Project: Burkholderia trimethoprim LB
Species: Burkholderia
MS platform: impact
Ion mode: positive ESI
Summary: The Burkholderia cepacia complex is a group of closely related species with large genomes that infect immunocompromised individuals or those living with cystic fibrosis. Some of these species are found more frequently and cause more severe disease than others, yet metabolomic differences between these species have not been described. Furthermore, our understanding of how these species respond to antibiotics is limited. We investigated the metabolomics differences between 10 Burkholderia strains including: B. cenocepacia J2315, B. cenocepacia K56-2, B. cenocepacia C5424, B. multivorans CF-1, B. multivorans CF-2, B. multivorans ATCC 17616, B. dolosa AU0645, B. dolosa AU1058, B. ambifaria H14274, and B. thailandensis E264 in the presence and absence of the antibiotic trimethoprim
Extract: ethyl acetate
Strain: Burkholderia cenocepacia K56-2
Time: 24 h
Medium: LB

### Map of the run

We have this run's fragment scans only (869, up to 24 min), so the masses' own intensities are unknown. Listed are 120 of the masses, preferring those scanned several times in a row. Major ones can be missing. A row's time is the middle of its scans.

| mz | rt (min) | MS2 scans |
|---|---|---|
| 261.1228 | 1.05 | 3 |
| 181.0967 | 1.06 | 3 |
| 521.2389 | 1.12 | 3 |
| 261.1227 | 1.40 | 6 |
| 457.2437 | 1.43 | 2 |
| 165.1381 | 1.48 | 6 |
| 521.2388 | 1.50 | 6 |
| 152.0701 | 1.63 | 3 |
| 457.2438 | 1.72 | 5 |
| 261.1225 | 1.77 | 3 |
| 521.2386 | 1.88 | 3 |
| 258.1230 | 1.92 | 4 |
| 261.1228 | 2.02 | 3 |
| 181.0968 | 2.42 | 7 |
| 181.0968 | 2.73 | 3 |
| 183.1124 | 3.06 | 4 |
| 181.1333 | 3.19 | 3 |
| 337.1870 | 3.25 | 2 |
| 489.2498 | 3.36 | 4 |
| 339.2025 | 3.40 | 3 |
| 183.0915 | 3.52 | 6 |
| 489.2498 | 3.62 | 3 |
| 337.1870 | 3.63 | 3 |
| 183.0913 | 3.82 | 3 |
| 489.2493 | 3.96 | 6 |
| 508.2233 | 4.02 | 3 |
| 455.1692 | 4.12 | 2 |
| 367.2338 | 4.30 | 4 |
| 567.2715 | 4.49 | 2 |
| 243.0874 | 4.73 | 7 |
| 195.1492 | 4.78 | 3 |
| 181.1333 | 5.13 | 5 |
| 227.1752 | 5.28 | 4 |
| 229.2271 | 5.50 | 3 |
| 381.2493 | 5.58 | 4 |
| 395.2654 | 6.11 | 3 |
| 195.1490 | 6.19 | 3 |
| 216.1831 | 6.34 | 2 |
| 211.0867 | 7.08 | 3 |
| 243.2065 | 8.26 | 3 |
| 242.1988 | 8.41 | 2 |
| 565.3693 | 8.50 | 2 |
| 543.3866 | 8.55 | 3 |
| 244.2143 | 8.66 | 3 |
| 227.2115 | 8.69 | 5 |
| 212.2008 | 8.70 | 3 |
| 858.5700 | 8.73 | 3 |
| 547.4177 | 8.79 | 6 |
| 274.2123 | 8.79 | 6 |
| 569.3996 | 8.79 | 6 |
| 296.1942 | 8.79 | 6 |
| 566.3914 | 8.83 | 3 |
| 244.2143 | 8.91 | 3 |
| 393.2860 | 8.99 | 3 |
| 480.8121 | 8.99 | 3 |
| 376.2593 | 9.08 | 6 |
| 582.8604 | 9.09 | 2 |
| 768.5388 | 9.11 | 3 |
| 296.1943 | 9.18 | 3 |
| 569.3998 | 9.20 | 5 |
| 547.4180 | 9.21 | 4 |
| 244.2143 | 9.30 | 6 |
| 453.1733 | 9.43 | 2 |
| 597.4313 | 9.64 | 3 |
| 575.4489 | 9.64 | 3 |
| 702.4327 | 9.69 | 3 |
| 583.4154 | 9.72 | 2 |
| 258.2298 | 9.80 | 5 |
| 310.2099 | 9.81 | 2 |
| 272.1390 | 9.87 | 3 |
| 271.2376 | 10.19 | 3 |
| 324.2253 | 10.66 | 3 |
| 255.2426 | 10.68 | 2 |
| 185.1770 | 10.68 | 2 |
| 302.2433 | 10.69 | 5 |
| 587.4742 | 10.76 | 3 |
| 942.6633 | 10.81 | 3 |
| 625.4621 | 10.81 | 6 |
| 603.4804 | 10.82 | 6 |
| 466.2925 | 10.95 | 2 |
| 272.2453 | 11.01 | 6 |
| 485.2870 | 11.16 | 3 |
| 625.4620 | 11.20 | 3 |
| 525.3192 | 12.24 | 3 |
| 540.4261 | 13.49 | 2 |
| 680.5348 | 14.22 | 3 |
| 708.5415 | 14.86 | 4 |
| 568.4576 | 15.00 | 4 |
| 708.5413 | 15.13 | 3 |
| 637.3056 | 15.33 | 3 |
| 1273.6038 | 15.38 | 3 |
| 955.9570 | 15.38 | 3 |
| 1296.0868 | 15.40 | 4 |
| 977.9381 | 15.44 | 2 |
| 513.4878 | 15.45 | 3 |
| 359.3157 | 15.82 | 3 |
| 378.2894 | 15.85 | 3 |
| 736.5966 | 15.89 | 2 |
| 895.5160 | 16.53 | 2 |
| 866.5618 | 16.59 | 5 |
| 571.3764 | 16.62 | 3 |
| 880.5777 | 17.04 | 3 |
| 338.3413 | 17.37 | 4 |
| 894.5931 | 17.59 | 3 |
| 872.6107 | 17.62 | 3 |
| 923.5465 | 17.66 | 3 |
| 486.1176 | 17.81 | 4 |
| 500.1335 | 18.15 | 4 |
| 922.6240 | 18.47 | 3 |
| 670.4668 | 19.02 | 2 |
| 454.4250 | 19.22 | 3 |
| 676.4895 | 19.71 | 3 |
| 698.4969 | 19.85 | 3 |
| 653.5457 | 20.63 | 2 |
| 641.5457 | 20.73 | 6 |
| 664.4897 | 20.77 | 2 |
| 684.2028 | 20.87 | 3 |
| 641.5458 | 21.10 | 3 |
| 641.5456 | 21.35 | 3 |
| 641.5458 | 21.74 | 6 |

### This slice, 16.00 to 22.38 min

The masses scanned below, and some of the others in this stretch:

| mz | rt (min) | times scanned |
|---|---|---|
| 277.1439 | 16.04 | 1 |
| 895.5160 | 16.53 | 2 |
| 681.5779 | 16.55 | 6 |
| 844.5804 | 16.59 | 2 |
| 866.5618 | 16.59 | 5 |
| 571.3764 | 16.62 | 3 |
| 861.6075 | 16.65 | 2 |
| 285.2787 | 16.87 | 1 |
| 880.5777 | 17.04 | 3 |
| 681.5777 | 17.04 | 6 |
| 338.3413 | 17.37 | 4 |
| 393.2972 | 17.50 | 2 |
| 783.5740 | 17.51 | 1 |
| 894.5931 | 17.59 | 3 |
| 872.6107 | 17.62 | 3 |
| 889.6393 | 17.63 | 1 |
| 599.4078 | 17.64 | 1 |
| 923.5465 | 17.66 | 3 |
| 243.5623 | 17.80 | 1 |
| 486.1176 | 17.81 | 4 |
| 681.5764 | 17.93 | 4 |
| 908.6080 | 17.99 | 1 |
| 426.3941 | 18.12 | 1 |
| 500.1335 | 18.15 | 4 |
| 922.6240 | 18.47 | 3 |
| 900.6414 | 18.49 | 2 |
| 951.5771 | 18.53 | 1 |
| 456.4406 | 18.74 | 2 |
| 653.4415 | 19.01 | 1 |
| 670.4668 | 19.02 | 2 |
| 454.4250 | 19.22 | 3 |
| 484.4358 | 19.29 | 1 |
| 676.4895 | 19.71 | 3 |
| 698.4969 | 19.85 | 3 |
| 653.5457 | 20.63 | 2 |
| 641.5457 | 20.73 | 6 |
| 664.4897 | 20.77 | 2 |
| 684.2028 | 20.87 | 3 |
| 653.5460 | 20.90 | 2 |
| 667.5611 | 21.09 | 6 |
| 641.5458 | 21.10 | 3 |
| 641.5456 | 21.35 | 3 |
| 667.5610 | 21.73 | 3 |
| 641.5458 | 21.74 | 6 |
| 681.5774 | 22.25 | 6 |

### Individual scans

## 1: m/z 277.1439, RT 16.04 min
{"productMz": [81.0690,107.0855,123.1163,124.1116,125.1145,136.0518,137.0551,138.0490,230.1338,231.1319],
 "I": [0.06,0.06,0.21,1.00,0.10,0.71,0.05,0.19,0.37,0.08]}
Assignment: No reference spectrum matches. No formula scored well. Low-mass fragments fit 124.1116 C8H14N+, 123.1163 C9H15+, 107.0855 C8H11+, 81.0690 C6H9+.

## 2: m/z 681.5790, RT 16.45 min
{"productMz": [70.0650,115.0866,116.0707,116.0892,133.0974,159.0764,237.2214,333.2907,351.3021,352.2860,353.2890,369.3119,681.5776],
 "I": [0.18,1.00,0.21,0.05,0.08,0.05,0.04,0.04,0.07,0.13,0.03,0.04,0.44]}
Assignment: [M+H]+ of C40H76N2O6; a weak lead is CCCCCCCCCCCCCC(CC(=O)NC(CCCN)C(=O)O)OC(=O)CC(O)CCCCCCCC1CC1CCCCCC or something close to it. Likely class: Carboxylic acids and derivatives.
Peak formulas, by exact mass: 70.0650 = C4H8N+; 115.0866 = C5H11N2O+; 116.0707 = C5H10NO2+; 133.0974 = C5H13N2O2+; 159.0764 = C6H11N2O3+; 352.2860 = C24H36N2+•; 369.3119 = C21H41N2O3+; 681.5776 = precursor

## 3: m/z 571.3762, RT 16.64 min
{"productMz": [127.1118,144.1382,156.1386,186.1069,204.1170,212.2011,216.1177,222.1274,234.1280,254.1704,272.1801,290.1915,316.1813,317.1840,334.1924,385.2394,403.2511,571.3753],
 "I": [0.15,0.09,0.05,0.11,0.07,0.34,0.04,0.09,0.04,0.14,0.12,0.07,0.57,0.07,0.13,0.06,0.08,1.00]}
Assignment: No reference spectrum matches. No formula scored well. Low-mass fragments fit 156.1386 C9H18NO+, 144.1382 C8H18NO+, 127.1118 C8H15O+.

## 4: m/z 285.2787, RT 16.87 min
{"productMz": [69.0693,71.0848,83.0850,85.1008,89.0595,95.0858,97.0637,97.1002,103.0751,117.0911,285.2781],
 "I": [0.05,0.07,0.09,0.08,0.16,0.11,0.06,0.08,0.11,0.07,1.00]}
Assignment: [M+H]+ of C18H36O2; a weak lead is stearic acid, CCCCCCCCCCCCCCCCCC(=O)O or something close to it.
Peak formulas, by exact mass: 69.0693 = C5H9+; 71.0848 = C5H11+; 83.0850 = C6H11+; 85.1008 = C6H13+; 95.0858 = C7H11+; 97.0637 = C6H9O+; 97.1002 = C7H13+; 103.0751 = C5H11O2+; 117.0911 = C6H13O2+; 285.2781 = precursor

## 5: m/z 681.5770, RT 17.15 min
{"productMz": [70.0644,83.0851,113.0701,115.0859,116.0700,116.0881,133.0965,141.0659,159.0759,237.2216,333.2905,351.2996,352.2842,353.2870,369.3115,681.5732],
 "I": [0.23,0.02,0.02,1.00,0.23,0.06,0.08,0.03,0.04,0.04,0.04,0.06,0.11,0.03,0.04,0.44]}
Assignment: [M+H]+ of C40H76N2O6; a weak lead is CCCCCCCCCCCCCC(CC(=O)NC(CCCN)C(=O)O)OC(=O)CC(O)CCCCCCCC1CC1CCCCCC or something close to it. Likely class: Carboxylic acids and derivatives.
Peak formulas, by exact mass: 70.0644 = C4H8N+; 115.0859 = C5H11N2O+; 116.0700 = C5H10NO2+; 133.0965 = C5H13N2O2+; 159.0759 = C6H11N2O3+; 351.2996 = C21H39N2O2+; 352.2842 = C21H38NO3+; 369.3115 = C21H41N2O3+; 681.5732 = precursor

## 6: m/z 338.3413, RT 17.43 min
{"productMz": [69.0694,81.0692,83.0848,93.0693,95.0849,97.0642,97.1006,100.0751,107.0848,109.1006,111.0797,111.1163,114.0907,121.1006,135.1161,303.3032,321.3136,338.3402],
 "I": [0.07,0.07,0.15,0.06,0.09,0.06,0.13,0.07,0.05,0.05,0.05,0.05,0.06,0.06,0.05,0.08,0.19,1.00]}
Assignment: Likely formula C22H43NO ([M+H]+, ion C22H44NO+). Likely class: Fatty Acyls.
Peak formulas, by exact mass: 69.0694 = C5H9+; 81.0692 = C6H9+; 83.0848 = C6H11+; 93.0693 = C7H9+; 95.0849 = C7H11+; 97.0642 = C6H9O+; 97.1006 = C7H13+; 100.0751 = C5H10NO+; 107.0848 = C8H11+; 109.1006 = C8H13+; 111.0797 = C7H11O+; 111.1163 = C8H15+; 114.0907 = C6H12NO+; 121.1006 = C9H13+; 135.1161 = C10H15+; 303.3032 = C22H39+ (loss of H2O + NH3); 321.3136 = C22H41O+ (loss of NH3); 338.3402 = precursor

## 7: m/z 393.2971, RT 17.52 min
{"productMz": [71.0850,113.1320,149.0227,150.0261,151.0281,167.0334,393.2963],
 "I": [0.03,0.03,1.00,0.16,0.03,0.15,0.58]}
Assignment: Likely formula C22H42O4 ([M+Na]+, ion C22H42NaO4+).

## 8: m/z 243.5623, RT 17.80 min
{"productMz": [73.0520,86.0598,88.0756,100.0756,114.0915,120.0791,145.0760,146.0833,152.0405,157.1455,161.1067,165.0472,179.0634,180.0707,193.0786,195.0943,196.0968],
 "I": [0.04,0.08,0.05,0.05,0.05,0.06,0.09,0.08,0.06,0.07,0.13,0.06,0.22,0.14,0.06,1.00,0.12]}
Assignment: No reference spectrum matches. No formula scored well.

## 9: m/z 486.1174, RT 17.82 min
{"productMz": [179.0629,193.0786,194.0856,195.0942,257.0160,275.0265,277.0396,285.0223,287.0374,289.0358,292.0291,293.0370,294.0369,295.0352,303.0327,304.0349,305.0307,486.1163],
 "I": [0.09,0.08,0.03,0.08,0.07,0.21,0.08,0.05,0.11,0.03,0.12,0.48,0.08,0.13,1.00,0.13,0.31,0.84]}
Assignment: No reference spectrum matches. Ranked ion formulas (unconfirmed): C19H24N3O10S+ 0.16.

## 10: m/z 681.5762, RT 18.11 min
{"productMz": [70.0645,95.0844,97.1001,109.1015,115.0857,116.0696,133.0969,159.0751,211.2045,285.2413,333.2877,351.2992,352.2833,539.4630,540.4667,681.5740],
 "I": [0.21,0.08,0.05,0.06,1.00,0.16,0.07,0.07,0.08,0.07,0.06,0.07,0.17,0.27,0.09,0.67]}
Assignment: [M+H]+ of C40H76N2O6; a weak lead is CCCCCCCCCCCCCC(CC(=O)NC(CCCN)C(=O)O)OC(=O)C(O)CCCCCCCCC1CC1CCCCCC or something close to it. Likely class: Carboxylic acids and derivatives.
Peak formulas, by exact mass: 70.0645 = C4H8N+; 95.0844 = C7H11+; 97.1001 = C7H13+; 109.1015 = C8H13+; 115.0857 = C5H11N2O+; 116.0696 = C5H10NO2+; 133.0969 = C5H13N2O2+; 211.2045 = C14H27O+; 285.2413 = C17H33O3+; 351.2992 = C21H39N2O2+; 352.2833 = C21H38NO3+; 681.5740 = precursor

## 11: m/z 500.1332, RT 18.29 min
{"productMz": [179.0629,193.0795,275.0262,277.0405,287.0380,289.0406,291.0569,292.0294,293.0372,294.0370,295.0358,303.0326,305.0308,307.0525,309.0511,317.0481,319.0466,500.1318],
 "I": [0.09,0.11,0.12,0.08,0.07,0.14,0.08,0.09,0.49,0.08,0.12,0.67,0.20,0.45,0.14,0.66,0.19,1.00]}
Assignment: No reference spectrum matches. Ranked ion formulas (unconfirmed): C20H26N3O10S+ 0.43.

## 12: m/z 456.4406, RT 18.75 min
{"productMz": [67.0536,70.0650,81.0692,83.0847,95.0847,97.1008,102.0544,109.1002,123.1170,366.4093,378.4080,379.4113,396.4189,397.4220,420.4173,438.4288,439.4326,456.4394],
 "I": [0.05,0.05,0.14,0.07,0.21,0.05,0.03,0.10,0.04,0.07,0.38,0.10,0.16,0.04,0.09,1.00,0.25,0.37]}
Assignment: Probably Cer 28:0;O2, C28H57NO3, as [M+H]+.
Peak formulas, by exact mass: 67.0536 = C5H7+; 70.0650 = C4H8N+; 81.0692 = C6H9+; 83.0847 = C6H11+; 95.0847 = C7H11+; 97.1008 = C7H13+; 109.1002 = C8H13+; 123.1170 = C9H15+; 366.4093 = C25H52N+ (loss of C3H6O3); 378.4080 = C26H52N+ (loss of C2H6O3); 396.4189 = C26H54NO+ (loss of C2H4O2); 420.4173 = C28H54NO+ (loss of 2 H2O); 438.4288 = C28H56NO2+ (loss of H2O); 456.4394 = precursor

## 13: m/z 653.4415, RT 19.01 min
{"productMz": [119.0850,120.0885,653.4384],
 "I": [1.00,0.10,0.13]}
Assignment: Ion formula probably C40H61O7+. This ion alone may not settle the call.
Peak formulas, by exact mass: 119.0850 = C9H11+; 653.4384 = precursor

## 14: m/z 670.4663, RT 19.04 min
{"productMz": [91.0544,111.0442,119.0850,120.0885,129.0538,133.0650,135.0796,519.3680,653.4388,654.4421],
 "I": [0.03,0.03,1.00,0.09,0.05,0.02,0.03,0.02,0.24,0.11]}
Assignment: Ion formula probably C40H64NO7+.
Peak formulas, by exact mass: 119.0850 = C9H11+; 129.0538 = C6H9O3+; 653.4388 = C40H61O7+ (loss of NH3)

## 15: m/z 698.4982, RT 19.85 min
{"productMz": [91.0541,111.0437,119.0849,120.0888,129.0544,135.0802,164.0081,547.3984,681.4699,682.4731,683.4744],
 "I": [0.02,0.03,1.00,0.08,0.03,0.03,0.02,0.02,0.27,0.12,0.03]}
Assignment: Likely formula C42H64O7 ([M+NH4]+, ion C42H68NO7+).
Peak formulas, by exact mass: 119.0849 = C9H11+; 681.4699 = C42H65O7+ (loss of NH3)
Ranked candidates for C42H64O7 [M+NH4]+: CCCCCCCCCCCCCCCCCC(=O)OCC(O)C1OC(c2ccc(C)c(C)c2)OC2COC(c3ccc(C)c(C)c3)OC21 0.33; not listed 0.67

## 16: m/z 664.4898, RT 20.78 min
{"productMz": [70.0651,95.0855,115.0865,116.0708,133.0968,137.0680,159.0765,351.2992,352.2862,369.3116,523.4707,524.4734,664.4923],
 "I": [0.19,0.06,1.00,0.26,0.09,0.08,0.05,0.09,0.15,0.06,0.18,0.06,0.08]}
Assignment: Ion formula C35H71NO8P+; adduct and structure open. A better scan would help confirm this. Much of the strong signal is not assigned to this ion.

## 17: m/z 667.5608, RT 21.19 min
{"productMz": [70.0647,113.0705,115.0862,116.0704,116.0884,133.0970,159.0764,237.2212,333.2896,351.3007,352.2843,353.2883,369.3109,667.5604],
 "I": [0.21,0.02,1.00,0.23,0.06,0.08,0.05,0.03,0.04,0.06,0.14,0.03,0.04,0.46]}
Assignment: Likely formula C39H74N2O6 ([M+H]+, ion C39H75N2O6+). Likely class: Carboxylic acids and derivatives.
Peak formulas, by exact mass: 70.0647 = C4H8N+; 115.0862 = C5H11N2O+; 116.0704 = C5H10NO2+; 133.0970 = C5H13N2O2+; 159.0764 = C6H11N2O3+; 351.3007 = C21H39N2O2+; 352.2843 = C21H38NO3+; 369.3109 = C21H41N2O3+; 667.5604 = precursor
Ranked candidates for C39H74N2O6 [M+H]+: CCCCCCC=CCCCCCCCC(O)CC(=O)OC(CCCCCCCCCCCCC)CC(=O)NC(CCCN)C(=O)O (in silico) 0.11; not listed 0.89

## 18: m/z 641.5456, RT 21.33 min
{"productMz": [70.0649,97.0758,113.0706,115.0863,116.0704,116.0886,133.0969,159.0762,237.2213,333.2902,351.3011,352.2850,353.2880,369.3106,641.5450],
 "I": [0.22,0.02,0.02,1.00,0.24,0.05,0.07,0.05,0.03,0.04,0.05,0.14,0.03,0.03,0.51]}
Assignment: Likely formula C37H72N2O6 ([M+H]+, ion C37H73N2O6+). Likely class: Carboxylic acids and derivatives.
Peak formulas, by exact mass: 70.0649 = C4H8N+; 115.0863 = C5H11N2O+; 116.0704 = C5H10NO2+; 133.0969 = C5H13N2O2+; 159.0762 = C6H11N2O3+; 351.3011 = C21H39N2O2+; 352.2850 = C21H38NO3+; 641.5450 = precursor

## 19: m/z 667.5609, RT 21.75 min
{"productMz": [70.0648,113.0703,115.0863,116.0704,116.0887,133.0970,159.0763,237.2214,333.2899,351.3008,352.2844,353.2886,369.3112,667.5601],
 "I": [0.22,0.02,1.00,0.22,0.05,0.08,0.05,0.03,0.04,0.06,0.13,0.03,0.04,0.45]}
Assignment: Likely formula C39H74N2O6 ([M+H]+, ion C39H75N2O6+). Likely class: Carboxylic acids and derivatives.
Peak formulas, by exact mass: 70.0648 = C4H8N+; 115.0863 = C5H11N2O+; 116.0704 = C5H10NO2+; 133.0970 = C5H13N2O2+; 159.0763 = C6H11N2O3+; 351.3008 = C21H39N2O2+; 352.2844 = C21H38NO3+; 667.5601 = precursor
Ranked candidates for C39H74N2O6 [M+H]+: CCCCCCC=CCCCCCCCC(O)CC(=O)OC(CCCCCCCCCCCCC)CC(=O)NC(CCCN)C(=O)O (in silico) 0.11; not listed 0.89

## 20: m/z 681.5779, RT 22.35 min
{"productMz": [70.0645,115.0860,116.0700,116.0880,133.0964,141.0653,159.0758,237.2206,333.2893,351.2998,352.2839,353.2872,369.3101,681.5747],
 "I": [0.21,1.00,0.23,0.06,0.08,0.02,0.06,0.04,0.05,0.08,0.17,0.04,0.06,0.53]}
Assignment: [M+H]+ of C40H76N2O6; a weak lead is CCCCCCCCCCCCCC(CC(=O)NC(CCCN)C(=O)O)OC(=O)CC(O)CCCCCCCC1CC1CCCCCC or something close to it. Likely class: Carboxylic acids and derivatives.
Peak formulas, by exact mass: 70.0645 = C4H8N+; 115.0860 = C5H11N2O+; 116.0700 = C5H10NO2+; 133.0964 = C5H13N2O2+; 159.0758 = C6H11N2O3+; 237.2206 = C16H29O+; 333.2893 = C21H37N2O+; 351.2998 = C21H39N2O2+; 352.2839 = C21H38NO3+; 369.3101 = C21H41N2O3+; 681.5747 = precursor

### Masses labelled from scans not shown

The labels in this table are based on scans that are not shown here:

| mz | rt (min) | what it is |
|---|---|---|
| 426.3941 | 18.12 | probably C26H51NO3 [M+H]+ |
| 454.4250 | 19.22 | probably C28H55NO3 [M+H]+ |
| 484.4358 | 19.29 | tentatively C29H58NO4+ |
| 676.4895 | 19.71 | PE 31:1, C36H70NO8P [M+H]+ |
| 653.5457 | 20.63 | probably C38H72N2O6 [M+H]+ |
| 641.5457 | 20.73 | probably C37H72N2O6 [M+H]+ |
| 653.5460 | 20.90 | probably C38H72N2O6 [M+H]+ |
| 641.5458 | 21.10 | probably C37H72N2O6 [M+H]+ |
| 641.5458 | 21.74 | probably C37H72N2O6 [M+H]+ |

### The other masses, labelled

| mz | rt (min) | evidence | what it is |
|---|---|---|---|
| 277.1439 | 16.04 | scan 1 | unknown |
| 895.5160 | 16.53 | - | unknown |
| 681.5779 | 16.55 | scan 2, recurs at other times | tentatively CCCCCCCCCCCCCC(CC(=O)NC(CCCN)C(=O)O)OC(=O)CC(O)CCCCCCCC1CC1CCCCCC or an isomer, C40H76N2O6 [M+H]+ (perhaps background, or a peak's tail) |
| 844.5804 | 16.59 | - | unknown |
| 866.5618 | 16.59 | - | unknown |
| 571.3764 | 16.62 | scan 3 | unknown |
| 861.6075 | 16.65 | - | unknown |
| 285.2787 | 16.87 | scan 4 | tentatively stearic acid or an isomer, C18H36O2 [M+H]+ |
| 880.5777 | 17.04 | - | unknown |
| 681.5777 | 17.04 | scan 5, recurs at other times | tentatively CCCCCCCCCCCCCC(CC(=O)NC(CCCN)C(=O)O)OC(=O)CC(O)CCCCCCCC1CC1CCCCCC or an isomer, C40H76N2O6 [M+H]+ (perhaps background, or a peak's tail) |
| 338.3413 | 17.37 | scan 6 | probably C22H43NO [M+H]+ |
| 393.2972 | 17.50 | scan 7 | probably C22H42O4 [M+Na]+ |
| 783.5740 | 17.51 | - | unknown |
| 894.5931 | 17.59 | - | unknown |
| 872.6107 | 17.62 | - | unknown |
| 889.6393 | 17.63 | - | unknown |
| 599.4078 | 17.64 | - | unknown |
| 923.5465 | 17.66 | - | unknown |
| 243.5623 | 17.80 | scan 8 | unknown |
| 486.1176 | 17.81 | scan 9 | unknown |
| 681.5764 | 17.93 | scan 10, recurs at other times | tentatively CCCCCCCCCCCCCC(CC(=O)NC(CCCN)C(=O)O)OC(=O)C(O)CCCCCCCCC1CC1CCCCCC or an isomer, C40H76N2O6 [M+H]+ (perhaps background, or a peak's tail) |
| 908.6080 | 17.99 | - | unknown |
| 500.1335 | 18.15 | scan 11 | unknown |
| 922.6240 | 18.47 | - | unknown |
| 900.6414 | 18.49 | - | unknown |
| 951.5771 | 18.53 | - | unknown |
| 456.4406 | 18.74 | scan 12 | likely Cer 28:0;O2, C28H57NO3 [M+H]+ |
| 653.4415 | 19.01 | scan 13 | tentatively C40H61O7+ |
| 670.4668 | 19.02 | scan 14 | tentatively C40H64NO7+ |
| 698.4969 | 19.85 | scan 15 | probably C42H64O7 [M+NH4]+ |
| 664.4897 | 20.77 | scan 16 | probably C35H71NO8P+ (the spectrum may be mixed) |
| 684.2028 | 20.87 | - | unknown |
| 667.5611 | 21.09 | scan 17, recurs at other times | probably C39H74N2O6 [M+H]+ (perhaps background, or a peak's tail) |
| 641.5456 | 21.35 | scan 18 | probably C37H72N2O6 [M+H]+ |
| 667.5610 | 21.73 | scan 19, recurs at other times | probably C39H74N2O6 [M+H]+ (perhaps background, or a peak's tail) |
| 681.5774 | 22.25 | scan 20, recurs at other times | tentatively CCCCCCCCCCCCCC(CC(=O)NC(CCCN)C(=O)O)OC(=O)CC(O)CCCCCCCC1CC1CCCCCC or an isomer, C40H76N2O6 [M+H]+ (perhaps background, or a peak's tail) |